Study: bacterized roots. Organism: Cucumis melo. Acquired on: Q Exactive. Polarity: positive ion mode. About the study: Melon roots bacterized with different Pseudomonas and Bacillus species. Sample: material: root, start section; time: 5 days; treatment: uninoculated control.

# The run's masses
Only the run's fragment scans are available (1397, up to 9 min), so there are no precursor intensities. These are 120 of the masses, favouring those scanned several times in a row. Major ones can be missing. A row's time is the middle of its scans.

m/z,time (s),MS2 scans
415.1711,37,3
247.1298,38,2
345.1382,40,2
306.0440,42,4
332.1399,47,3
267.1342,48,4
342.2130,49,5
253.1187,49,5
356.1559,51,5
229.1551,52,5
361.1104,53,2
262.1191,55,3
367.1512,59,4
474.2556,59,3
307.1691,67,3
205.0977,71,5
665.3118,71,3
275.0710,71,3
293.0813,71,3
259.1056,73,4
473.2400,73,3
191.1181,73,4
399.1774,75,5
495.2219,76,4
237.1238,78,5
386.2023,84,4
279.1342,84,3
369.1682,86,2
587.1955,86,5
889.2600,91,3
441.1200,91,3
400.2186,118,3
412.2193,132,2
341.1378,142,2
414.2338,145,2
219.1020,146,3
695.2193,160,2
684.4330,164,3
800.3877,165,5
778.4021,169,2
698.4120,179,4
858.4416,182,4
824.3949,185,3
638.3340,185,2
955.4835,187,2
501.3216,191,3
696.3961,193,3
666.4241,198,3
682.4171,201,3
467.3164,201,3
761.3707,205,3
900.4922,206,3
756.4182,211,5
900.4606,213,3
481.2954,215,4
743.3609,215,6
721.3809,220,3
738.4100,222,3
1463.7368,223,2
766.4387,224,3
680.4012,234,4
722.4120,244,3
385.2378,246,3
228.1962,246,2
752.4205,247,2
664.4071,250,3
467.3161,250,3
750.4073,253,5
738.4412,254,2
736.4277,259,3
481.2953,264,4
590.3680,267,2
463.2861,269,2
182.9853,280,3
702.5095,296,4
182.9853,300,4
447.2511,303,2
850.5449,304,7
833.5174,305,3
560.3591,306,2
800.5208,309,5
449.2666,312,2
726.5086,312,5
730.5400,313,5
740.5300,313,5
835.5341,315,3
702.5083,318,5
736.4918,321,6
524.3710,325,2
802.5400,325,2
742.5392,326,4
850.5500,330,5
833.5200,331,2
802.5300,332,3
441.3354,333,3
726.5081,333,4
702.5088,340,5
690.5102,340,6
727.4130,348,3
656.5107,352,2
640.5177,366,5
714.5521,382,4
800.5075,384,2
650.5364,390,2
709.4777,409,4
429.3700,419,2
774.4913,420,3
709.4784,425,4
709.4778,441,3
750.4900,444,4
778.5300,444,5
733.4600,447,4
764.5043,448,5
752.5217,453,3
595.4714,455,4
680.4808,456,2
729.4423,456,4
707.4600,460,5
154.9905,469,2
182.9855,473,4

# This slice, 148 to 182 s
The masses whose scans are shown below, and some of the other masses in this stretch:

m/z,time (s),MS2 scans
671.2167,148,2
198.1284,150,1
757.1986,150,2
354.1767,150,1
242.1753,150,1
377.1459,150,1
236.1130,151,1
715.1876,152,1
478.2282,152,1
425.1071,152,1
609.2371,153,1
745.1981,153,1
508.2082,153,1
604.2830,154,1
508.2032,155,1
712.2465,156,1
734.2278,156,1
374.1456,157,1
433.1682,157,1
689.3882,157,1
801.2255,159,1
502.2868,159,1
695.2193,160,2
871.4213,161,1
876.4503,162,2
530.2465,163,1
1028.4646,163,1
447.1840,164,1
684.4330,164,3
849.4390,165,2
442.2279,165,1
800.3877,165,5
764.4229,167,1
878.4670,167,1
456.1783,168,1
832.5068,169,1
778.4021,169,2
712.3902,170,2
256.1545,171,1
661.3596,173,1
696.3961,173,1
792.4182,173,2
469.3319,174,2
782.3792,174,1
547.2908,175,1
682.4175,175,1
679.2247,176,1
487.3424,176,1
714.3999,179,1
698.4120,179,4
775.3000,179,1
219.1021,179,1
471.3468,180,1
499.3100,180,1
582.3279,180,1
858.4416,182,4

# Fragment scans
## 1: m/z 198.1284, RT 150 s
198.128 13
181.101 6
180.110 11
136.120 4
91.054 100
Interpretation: Fragment formulas: 181.101 C14H13+, 91.054 C7H7+. The ion is C14H16N+. Likely class: Benzene and substituted derivatives.

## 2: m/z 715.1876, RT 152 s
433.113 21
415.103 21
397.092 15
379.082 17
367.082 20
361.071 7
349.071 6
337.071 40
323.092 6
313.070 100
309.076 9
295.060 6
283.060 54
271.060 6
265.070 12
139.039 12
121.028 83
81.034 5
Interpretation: C34H35O17+; most likely C34H34O17 as [M+H]+. No structure assigned.
Chance of each structure for C34H34O17 [M+H]+: O=C(OCC1OC(OC2C(c3c(O)cc4oc(-c5ccc(O)cc5)cc(=O)c4c3O)OC(CO)C(O)C2O)C(O)C(O)C1O)c1ccc(O)cc1 (in silico), p=15% | O=C(OCC1OC(Oc2cc3oc(-c4ccc(O)cc4)cc(=O)c3c(O)c2C2OC(CO)C(O)C(O)C2O)C(O)C(O)C1O)c1ccc(O)cc1 (in silico), p=6% | something else, p=79%

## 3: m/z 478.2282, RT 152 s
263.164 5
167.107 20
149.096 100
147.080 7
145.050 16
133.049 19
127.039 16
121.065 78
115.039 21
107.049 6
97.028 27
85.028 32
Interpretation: C21H36NO11+; most likely C21H32O11 as [M+NH4]+. No structure assigned. Likely class: Fatty Acyls.

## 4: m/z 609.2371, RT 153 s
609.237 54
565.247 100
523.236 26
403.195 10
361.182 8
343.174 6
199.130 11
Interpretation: Peaks explained: 565.247 C23H42NaO14+, 523.236 C21H40NaO13+. C24H42NaO16+; most likely C24H42O16 as [M+Na]+. No structure assigned.

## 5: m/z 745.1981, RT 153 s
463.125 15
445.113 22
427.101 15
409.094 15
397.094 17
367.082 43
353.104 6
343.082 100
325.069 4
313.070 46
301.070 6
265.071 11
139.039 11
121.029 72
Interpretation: Fragment formulas: 343.082 C18H15O7+, 121.029 C7H5O2+. C35H37O18+; most likely C35H36O18 as [M+H]+. No structure assigned. Likely class: Flavonoids.
Chance of each structure for C35H36O18 [M+H]+: COc1cc(-c2cc(=O)c3c(O)c(C4OC(CO)C(O)C(O)C4OC4OC(COC(=O)c5ccc(O)cc5)C(O)C(O)C4O)c(O)cc3o2)ccc1O (in silico), p=7% | COc1cc2oc(-c3ccc(O)c(O)c3)cc(=O)c2c(O)c1C1OC(CO)C(O)C(O)C1OC1OC(COC(=O)c2ccc(O)cc2)C(O)C(O)C1O (in silico), p=6% | something else, p=87%

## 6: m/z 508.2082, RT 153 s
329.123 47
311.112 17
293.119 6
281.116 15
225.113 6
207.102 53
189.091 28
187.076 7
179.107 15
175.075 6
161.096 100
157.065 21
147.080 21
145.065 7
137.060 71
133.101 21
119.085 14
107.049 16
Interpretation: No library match. Ranked ion formulas (unconfirmed): C27H30N3O7+, score 0.31. Fragments with one fitting formula: 133.101 C10H13+, 119.085 C9H11+, 107.049 C7H7O+.

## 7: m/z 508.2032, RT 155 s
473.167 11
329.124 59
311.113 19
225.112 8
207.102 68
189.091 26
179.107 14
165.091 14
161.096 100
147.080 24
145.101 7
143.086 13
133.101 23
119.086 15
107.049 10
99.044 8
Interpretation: C21H34NO13+; most likely C21H30O13 as [M+NH4]+. No structure assigned.

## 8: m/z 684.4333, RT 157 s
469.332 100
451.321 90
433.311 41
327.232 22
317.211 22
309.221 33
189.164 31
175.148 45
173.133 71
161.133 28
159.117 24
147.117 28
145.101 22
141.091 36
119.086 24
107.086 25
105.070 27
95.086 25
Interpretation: C36H62NO11+; most likely C36H58O11 as [M+NH4]+. No structure assigned.

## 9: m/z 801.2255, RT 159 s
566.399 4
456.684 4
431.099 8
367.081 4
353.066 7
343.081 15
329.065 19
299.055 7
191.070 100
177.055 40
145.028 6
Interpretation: Fragments: 343.081 C18H15O7+, 329.065 C17H13O7+, 191.070 C11H11O3+, 177.055 C10H9O3+. C38H41O19+; most likely C38H40O19 as [M+H]+. No structure assigned. Likely class: Flavonoids.

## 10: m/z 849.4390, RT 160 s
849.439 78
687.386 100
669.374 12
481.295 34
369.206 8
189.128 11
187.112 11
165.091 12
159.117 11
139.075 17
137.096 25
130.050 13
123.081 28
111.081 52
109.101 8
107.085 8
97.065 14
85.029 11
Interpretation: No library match. Formula: undetermined. Mass differences fit C6H10O5 to 687.386, C6H12O6 to 669.374. Fragments with one fitting formula: 137.096 C9H13O+, 130.050 C5H8NO3+, 123.081 C8H11O+, 111.081 C7H11O+, 97.065 C6H9O+.

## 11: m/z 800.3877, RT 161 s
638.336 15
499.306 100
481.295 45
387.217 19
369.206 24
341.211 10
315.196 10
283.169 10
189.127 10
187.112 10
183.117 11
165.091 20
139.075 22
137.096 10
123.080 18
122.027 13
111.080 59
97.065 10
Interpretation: C39H62NO14S+; most likely C39H61NO14S as [M+H]+. No structure assigned.
Chance of each structure for C39H61NO14S [M+H]+: CC1(C)C(=O)C(OC2OC(CO)C(O)C(O)C2O)CC2C1=CCC1C2(C)C(=O)CC2(C)C(C(C)(O)C(=O)CC(SCC(N)C(=O)O)C(C)(C)O)C(O)CC12C (in silico), p=14% | something else, p=86%

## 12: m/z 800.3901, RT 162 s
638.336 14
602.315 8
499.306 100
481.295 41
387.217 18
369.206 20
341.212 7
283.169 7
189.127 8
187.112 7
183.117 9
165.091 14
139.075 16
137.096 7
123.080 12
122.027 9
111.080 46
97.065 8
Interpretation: Fragments: 499.306 C30H43O6+, 481.295 C30H41O5+, 387.217 C23H31O5+, 369.206 C23H29O4+, 139.075 C8H11O2+, 111.080 C7H11O+. C39H62NO14S+; most likely C39H61NO14S as [M+H]+. No structure assigned. Likely class: Steroids and steroid derivatives.
Chance of each structure for C39H61NO14S [M+H]+: CC1(C)C(=O)C(OC2OC(CO)C(O)C(O)C2O)CC2C1=CCC1C2(C)C(=O)CC2(C)C(C(C)(O)C(=O)CC(SCC(N)C(=O)O)C(C)(C)O)C(O)CC12C (in silico), p=14% | something else, p=86%

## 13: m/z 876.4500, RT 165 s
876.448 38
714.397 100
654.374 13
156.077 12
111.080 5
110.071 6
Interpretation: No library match. Formula: undetermined. Mass differences fit C6H10O5 to 714.397. Fragments with one fitting formula: 156.077 C6H10N3O2+, 110.071 C5H8N3+.

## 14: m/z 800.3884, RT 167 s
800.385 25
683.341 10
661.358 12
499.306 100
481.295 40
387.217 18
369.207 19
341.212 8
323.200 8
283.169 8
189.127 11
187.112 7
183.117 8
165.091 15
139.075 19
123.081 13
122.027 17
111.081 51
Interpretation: C39H62NO14S+; most likely C39H61NO14S as [M+H]+. No structure assigned. Likely class: Steroids and steroid derivatives.
Chance of each structure for C39H61NO14S [M+H]+: CC1(C)C(=O)C(OC2OC(CO)C(O)C(O)C2O)CC2C1=CCC1C2(C)C(=O)CC2(C)C(C(C)(O)C(=O)CC(SCC(N)C(=O)O)C(C)(C)O)C(O)CC12C (in silico), p=14% | something else, p=86%

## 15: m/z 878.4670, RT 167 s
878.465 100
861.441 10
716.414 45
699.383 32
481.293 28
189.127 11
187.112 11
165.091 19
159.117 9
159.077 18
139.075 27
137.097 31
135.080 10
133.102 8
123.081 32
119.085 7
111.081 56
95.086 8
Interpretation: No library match. Formula: undetermined. Mass differences fit NH3 to 861.441, C6H10O5 to 716.414. Fragments with one fitting formula: 159.117 C12H15+, 159.077 C6H11N2O3+, 137.097 C9H13O+, 123.081 C8H11O+, 111.081 C7H11O+.

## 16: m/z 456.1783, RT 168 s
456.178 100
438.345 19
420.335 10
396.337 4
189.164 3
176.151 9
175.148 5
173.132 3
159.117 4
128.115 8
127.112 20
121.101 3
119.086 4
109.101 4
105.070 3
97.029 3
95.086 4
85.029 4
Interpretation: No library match. Formula: undetermined. Fragments with one fitting formula: 159.117 C12H15+, 127.112 C8H15O+, 119.086 C9H11+, 95.086 C7H11+, 85.029 C4H5O2+.

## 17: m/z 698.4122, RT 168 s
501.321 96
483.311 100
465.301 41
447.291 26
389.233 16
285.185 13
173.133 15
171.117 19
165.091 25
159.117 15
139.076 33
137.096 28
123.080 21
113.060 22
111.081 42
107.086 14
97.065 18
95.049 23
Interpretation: Assigned ions: 501.321 C30H45O6+, 111.081 C7H11O+. The ion is C36H60NO12+. Likely class: Steroids and steroid derivatives.

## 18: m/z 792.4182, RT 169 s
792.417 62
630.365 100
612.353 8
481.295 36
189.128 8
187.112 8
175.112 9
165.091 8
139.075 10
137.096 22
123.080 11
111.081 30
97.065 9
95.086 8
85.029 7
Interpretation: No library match. Formula: undetermined. Mass differences fit C6H10O5 to 630.365. Fragments with one fitting formula: 137.096 C9H13O+, 111.081 C7H11O+, 97.065 C6H9O+, 95.086 C7H11+, 85.029 C4H5O2+.

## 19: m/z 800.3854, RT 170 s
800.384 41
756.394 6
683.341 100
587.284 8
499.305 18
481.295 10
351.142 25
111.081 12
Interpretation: Tentative composition C39H62NO14S+. A better scan would help confirm this.

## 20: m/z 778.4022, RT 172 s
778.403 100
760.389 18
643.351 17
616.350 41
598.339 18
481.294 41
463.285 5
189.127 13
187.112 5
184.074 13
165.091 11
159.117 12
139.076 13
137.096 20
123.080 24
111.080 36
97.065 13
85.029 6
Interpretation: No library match. Formula: undetermined. Mass differences fit C6H10O5 to 616.350, C6H12O6 to 598.339. Fragments with one fitting formula: 159.117 C12H15+, 137.096 C9H13O+, 123.080 C8H11O+, 111.080 C7H11O+, 97.065 C6H9O+.

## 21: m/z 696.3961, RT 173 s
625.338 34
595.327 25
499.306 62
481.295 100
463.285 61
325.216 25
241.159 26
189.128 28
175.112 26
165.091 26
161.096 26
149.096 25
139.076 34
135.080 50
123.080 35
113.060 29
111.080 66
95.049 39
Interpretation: C36H58NO12+; most likely C36H54O12 as [M+NH4]+. No structure assigned. Likely class: Steroids and steroid derivatives.
Chance of each structure for C36H54O12 [M+NH4]+: arvenin III, CC(C)(O)C=CC(=O)C(C)(O)C1C(O)CC2(C)C3CC=C4C(CC(OC5OC(CO)C(O)C(O)C5O)C(=O)C4(C)C)C3(C)C(=O)CC12C, p=12% | something else, p=88%

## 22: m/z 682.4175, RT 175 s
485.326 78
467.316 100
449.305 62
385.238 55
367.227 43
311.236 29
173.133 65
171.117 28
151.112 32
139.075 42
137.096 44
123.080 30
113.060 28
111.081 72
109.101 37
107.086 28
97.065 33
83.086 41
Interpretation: C36H60NO11+; most likely C36H56O11 as [M+NH4]+. No structure assigned. Likely class: Steroids and steroid derivatives.

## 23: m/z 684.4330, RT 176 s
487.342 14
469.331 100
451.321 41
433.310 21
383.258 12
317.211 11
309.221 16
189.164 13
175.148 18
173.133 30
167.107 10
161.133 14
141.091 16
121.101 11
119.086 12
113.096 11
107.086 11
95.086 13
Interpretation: Fragment formulas: 175.148 C13H19+, 173.133 C13H17+. C36H62NO11+; most likely C36H58O11 as [M+NH4]+. No structure assigned.

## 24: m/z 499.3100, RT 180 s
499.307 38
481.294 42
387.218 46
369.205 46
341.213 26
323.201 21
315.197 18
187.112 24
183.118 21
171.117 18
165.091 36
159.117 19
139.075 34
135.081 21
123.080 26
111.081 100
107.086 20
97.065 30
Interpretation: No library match. Formula: undetermined. Fragments with one fitting formula: 135.081 C9H11O+, 123.080 C8H11O+, 111.081 C7H11O+, 107.086 C8H11+, 97.065 C6H9O+.

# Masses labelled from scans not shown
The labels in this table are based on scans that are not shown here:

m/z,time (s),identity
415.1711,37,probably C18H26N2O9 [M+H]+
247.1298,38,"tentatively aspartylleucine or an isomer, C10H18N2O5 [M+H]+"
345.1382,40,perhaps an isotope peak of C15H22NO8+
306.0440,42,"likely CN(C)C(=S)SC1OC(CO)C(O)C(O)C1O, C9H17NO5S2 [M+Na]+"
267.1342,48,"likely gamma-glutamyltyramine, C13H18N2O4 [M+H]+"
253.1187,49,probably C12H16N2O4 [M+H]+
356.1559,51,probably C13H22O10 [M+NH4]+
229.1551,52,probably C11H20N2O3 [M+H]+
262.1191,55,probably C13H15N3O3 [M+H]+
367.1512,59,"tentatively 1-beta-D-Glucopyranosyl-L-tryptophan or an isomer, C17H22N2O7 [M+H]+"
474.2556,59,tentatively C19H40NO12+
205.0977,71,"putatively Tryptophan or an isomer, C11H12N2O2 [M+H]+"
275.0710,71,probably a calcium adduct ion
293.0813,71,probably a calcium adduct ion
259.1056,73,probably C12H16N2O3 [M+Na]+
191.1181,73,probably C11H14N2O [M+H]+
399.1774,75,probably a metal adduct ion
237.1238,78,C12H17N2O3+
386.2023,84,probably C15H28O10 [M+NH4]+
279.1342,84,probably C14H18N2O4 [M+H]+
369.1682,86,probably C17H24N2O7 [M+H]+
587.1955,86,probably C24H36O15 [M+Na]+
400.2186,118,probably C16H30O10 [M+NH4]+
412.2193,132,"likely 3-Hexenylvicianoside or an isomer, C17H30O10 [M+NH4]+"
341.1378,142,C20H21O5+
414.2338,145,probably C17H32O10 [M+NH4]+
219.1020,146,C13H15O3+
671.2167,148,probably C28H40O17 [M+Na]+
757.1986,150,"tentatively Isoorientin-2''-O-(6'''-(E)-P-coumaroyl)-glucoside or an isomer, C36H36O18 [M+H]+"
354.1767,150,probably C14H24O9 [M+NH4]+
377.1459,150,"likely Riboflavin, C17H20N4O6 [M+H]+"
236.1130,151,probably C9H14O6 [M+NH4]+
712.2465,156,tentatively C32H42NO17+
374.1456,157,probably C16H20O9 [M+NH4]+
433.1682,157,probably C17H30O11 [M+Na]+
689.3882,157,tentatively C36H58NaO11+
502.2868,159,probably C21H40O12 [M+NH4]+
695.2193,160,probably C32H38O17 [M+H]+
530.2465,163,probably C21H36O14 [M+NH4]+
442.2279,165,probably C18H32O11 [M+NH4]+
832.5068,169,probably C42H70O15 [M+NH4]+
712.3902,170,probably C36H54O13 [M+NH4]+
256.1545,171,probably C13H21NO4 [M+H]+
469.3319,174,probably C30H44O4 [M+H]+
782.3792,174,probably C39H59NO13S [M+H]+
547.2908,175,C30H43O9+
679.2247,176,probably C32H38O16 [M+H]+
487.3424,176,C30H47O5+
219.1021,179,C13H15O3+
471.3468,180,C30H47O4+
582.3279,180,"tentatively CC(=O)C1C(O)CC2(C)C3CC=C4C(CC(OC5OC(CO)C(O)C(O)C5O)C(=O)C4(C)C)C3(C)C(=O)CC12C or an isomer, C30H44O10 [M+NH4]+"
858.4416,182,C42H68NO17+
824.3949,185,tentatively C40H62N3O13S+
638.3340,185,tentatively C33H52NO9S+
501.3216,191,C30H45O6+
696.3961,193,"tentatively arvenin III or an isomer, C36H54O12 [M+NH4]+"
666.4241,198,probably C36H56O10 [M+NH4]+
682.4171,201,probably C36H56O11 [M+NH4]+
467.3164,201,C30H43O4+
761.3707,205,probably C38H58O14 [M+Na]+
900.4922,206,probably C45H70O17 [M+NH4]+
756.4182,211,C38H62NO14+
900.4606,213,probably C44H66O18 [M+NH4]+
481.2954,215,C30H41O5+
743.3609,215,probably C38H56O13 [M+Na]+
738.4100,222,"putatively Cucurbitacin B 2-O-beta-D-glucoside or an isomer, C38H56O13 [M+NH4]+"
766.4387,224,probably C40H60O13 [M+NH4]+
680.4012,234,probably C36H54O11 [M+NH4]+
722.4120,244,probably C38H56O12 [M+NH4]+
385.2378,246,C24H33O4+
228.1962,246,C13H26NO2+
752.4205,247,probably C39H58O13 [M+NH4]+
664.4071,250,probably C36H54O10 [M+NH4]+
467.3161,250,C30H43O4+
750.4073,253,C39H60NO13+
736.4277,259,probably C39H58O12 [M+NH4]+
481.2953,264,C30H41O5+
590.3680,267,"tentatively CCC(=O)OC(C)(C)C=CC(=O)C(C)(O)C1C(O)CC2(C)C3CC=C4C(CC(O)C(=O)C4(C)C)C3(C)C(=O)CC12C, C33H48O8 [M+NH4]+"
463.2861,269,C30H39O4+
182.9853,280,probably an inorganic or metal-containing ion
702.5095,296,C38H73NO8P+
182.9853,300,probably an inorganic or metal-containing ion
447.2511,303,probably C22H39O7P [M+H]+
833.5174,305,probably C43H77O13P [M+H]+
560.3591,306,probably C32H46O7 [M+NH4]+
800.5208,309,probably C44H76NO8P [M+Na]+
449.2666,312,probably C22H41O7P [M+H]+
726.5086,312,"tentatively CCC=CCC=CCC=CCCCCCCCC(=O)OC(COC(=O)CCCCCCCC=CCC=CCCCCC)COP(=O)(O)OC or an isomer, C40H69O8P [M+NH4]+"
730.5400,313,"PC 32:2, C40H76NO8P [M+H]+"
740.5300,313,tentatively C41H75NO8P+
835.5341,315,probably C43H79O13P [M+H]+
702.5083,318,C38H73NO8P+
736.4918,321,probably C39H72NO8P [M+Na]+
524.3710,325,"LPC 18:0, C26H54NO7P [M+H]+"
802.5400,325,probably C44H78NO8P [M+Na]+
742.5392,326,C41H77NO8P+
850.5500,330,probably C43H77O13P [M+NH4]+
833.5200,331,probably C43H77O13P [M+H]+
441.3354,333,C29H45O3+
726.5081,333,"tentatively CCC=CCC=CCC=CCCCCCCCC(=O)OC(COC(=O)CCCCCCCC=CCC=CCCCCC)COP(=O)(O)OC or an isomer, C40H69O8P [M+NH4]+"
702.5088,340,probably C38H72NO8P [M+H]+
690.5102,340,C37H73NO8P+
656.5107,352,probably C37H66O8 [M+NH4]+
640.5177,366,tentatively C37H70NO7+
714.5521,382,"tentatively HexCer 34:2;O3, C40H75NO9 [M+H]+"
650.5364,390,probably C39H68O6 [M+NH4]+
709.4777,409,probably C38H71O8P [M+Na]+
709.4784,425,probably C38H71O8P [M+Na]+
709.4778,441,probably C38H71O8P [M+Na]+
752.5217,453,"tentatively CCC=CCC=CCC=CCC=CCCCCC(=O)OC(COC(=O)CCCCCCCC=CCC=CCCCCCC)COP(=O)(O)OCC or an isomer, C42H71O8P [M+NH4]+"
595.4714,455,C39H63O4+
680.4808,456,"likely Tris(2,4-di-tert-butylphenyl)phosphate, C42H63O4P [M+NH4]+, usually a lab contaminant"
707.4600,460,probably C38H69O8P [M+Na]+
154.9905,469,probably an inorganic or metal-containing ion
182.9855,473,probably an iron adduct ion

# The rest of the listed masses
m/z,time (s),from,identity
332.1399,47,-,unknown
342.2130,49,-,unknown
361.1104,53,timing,probably [M+Na]+ of the molecule that gives 356.1559 (C13H22O10)
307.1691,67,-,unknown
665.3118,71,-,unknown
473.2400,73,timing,probably [2M+H]+ of the molecule that gives 259.1056 (C12H16N2O3)
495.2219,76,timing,probably [2M+Na]+ of the molecule that gives 259.1056 (C12H16N2O3)
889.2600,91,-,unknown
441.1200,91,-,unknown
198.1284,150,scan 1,C14H16N+
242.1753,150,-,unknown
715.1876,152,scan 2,probably C34H34O17 [M+H]+
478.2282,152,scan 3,probably C21H32O11 [M+NH4]+
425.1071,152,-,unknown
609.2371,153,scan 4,probably C24H42O16 [M+Na]+
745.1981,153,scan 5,probably C35H36O18 [M+H]+
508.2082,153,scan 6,unknown
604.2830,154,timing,probably [M+NH4]+ of the molecule that gives 609.2371 (C24H42O16)
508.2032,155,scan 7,probably C21H30O13 [M+NH4]+
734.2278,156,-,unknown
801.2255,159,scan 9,probably C38H40O19 [M+H]+
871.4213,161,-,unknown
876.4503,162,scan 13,unknown
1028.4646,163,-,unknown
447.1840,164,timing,probably [M+Na]+ of the molecule that gives 442.2279 (C18H32O11)
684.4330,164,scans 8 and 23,probably C36H58O11 [M+NH4]+
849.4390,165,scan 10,unknown
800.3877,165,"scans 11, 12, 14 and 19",probably C39H61NO14S [M+H]+
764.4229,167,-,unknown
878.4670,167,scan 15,unknown
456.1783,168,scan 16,unknown
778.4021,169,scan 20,unknown
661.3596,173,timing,probably [M+H-H2O]+ of the molecule that gives 696.3961 (C36H54O12)
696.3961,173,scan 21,probably C36H54O12 [M+NH4]+
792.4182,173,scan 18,unknown
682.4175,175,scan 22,probably C36H56O11 [M+NH4]+
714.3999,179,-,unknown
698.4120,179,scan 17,C36H60NO12+
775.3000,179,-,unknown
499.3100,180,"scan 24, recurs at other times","unknown (perhaps background, or a peak's tail)"
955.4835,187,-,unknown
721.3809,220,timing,probably [M+H]+ of the molecule that gives 738.4100 (putatively Cucurbitacin B 2-O-beta-D-glucoside or an isomer)
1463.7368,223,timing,probably [2M+Na]+ of the molecule that gives 738.4100 (putatively Cucurbitacin B 2-O-beta-D-glucoside or an isomer)
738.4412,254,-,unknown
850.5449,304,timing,probably [M+NH4]+ of the molecule that gives 833.5174 (C43H77O13P)
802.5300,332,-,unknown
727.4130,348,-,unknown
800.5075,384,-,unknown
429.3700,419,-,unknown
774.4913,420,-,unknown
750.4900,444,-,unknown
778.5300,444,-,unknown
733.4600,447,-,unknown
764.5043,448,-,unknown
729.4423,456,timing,probably [M+2Na-H]+ of the molecule that gives 707.4600 (C38H69O8P)

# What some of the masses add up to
- At 51 s, 2 masses probably come from one molecule, C13H22O10: 356.1559 [M+NH4]+ and 361.1104 [M+Na]+.
- At 73 s, 3 masses probably come from one molecule, C12H16N2O3: 259.1056 [M+Na]+, 473.2400 [2M+H]+ and 495.2219 [2M+Na]+.
- At 153 s, 2 masses probably come from one molecule, C24H42O16: 609.2371 [M+Na]+ and 604.2830 [M+NH4]+.
- At 165 s, 2 masses probably come from one molecule, C18H32O11: 442.2279 [M+NH4]+ and 447.1840 [M+Na]+.
- At 173 s, 2 masses probably come from one molecule, C36H54O12: 696.3961 [M+NH4]+ and 661.3596 [M+H-H2O]+.
- At 222 s, 3 masses probably come from one molecule, putatively Cucurbitacin B 2-O-beta-D-glucoside or an isomer (C38H56O13): 738.4100 [M+NH4]+, 721.3809 [M+H]+ and 1463.7368 [2M+Na]+.
- At 305 s, 2 masses probably come from one molecule, C43H77O13P: 833.5174 [M+H]+ and 850.5449 [M+NH4]+.
- At 460 s, 2 masses probably come from one molecule, C38H69O8P: 707.4600 [M+Na]+ and 729.4423 [M+2Na-H]+.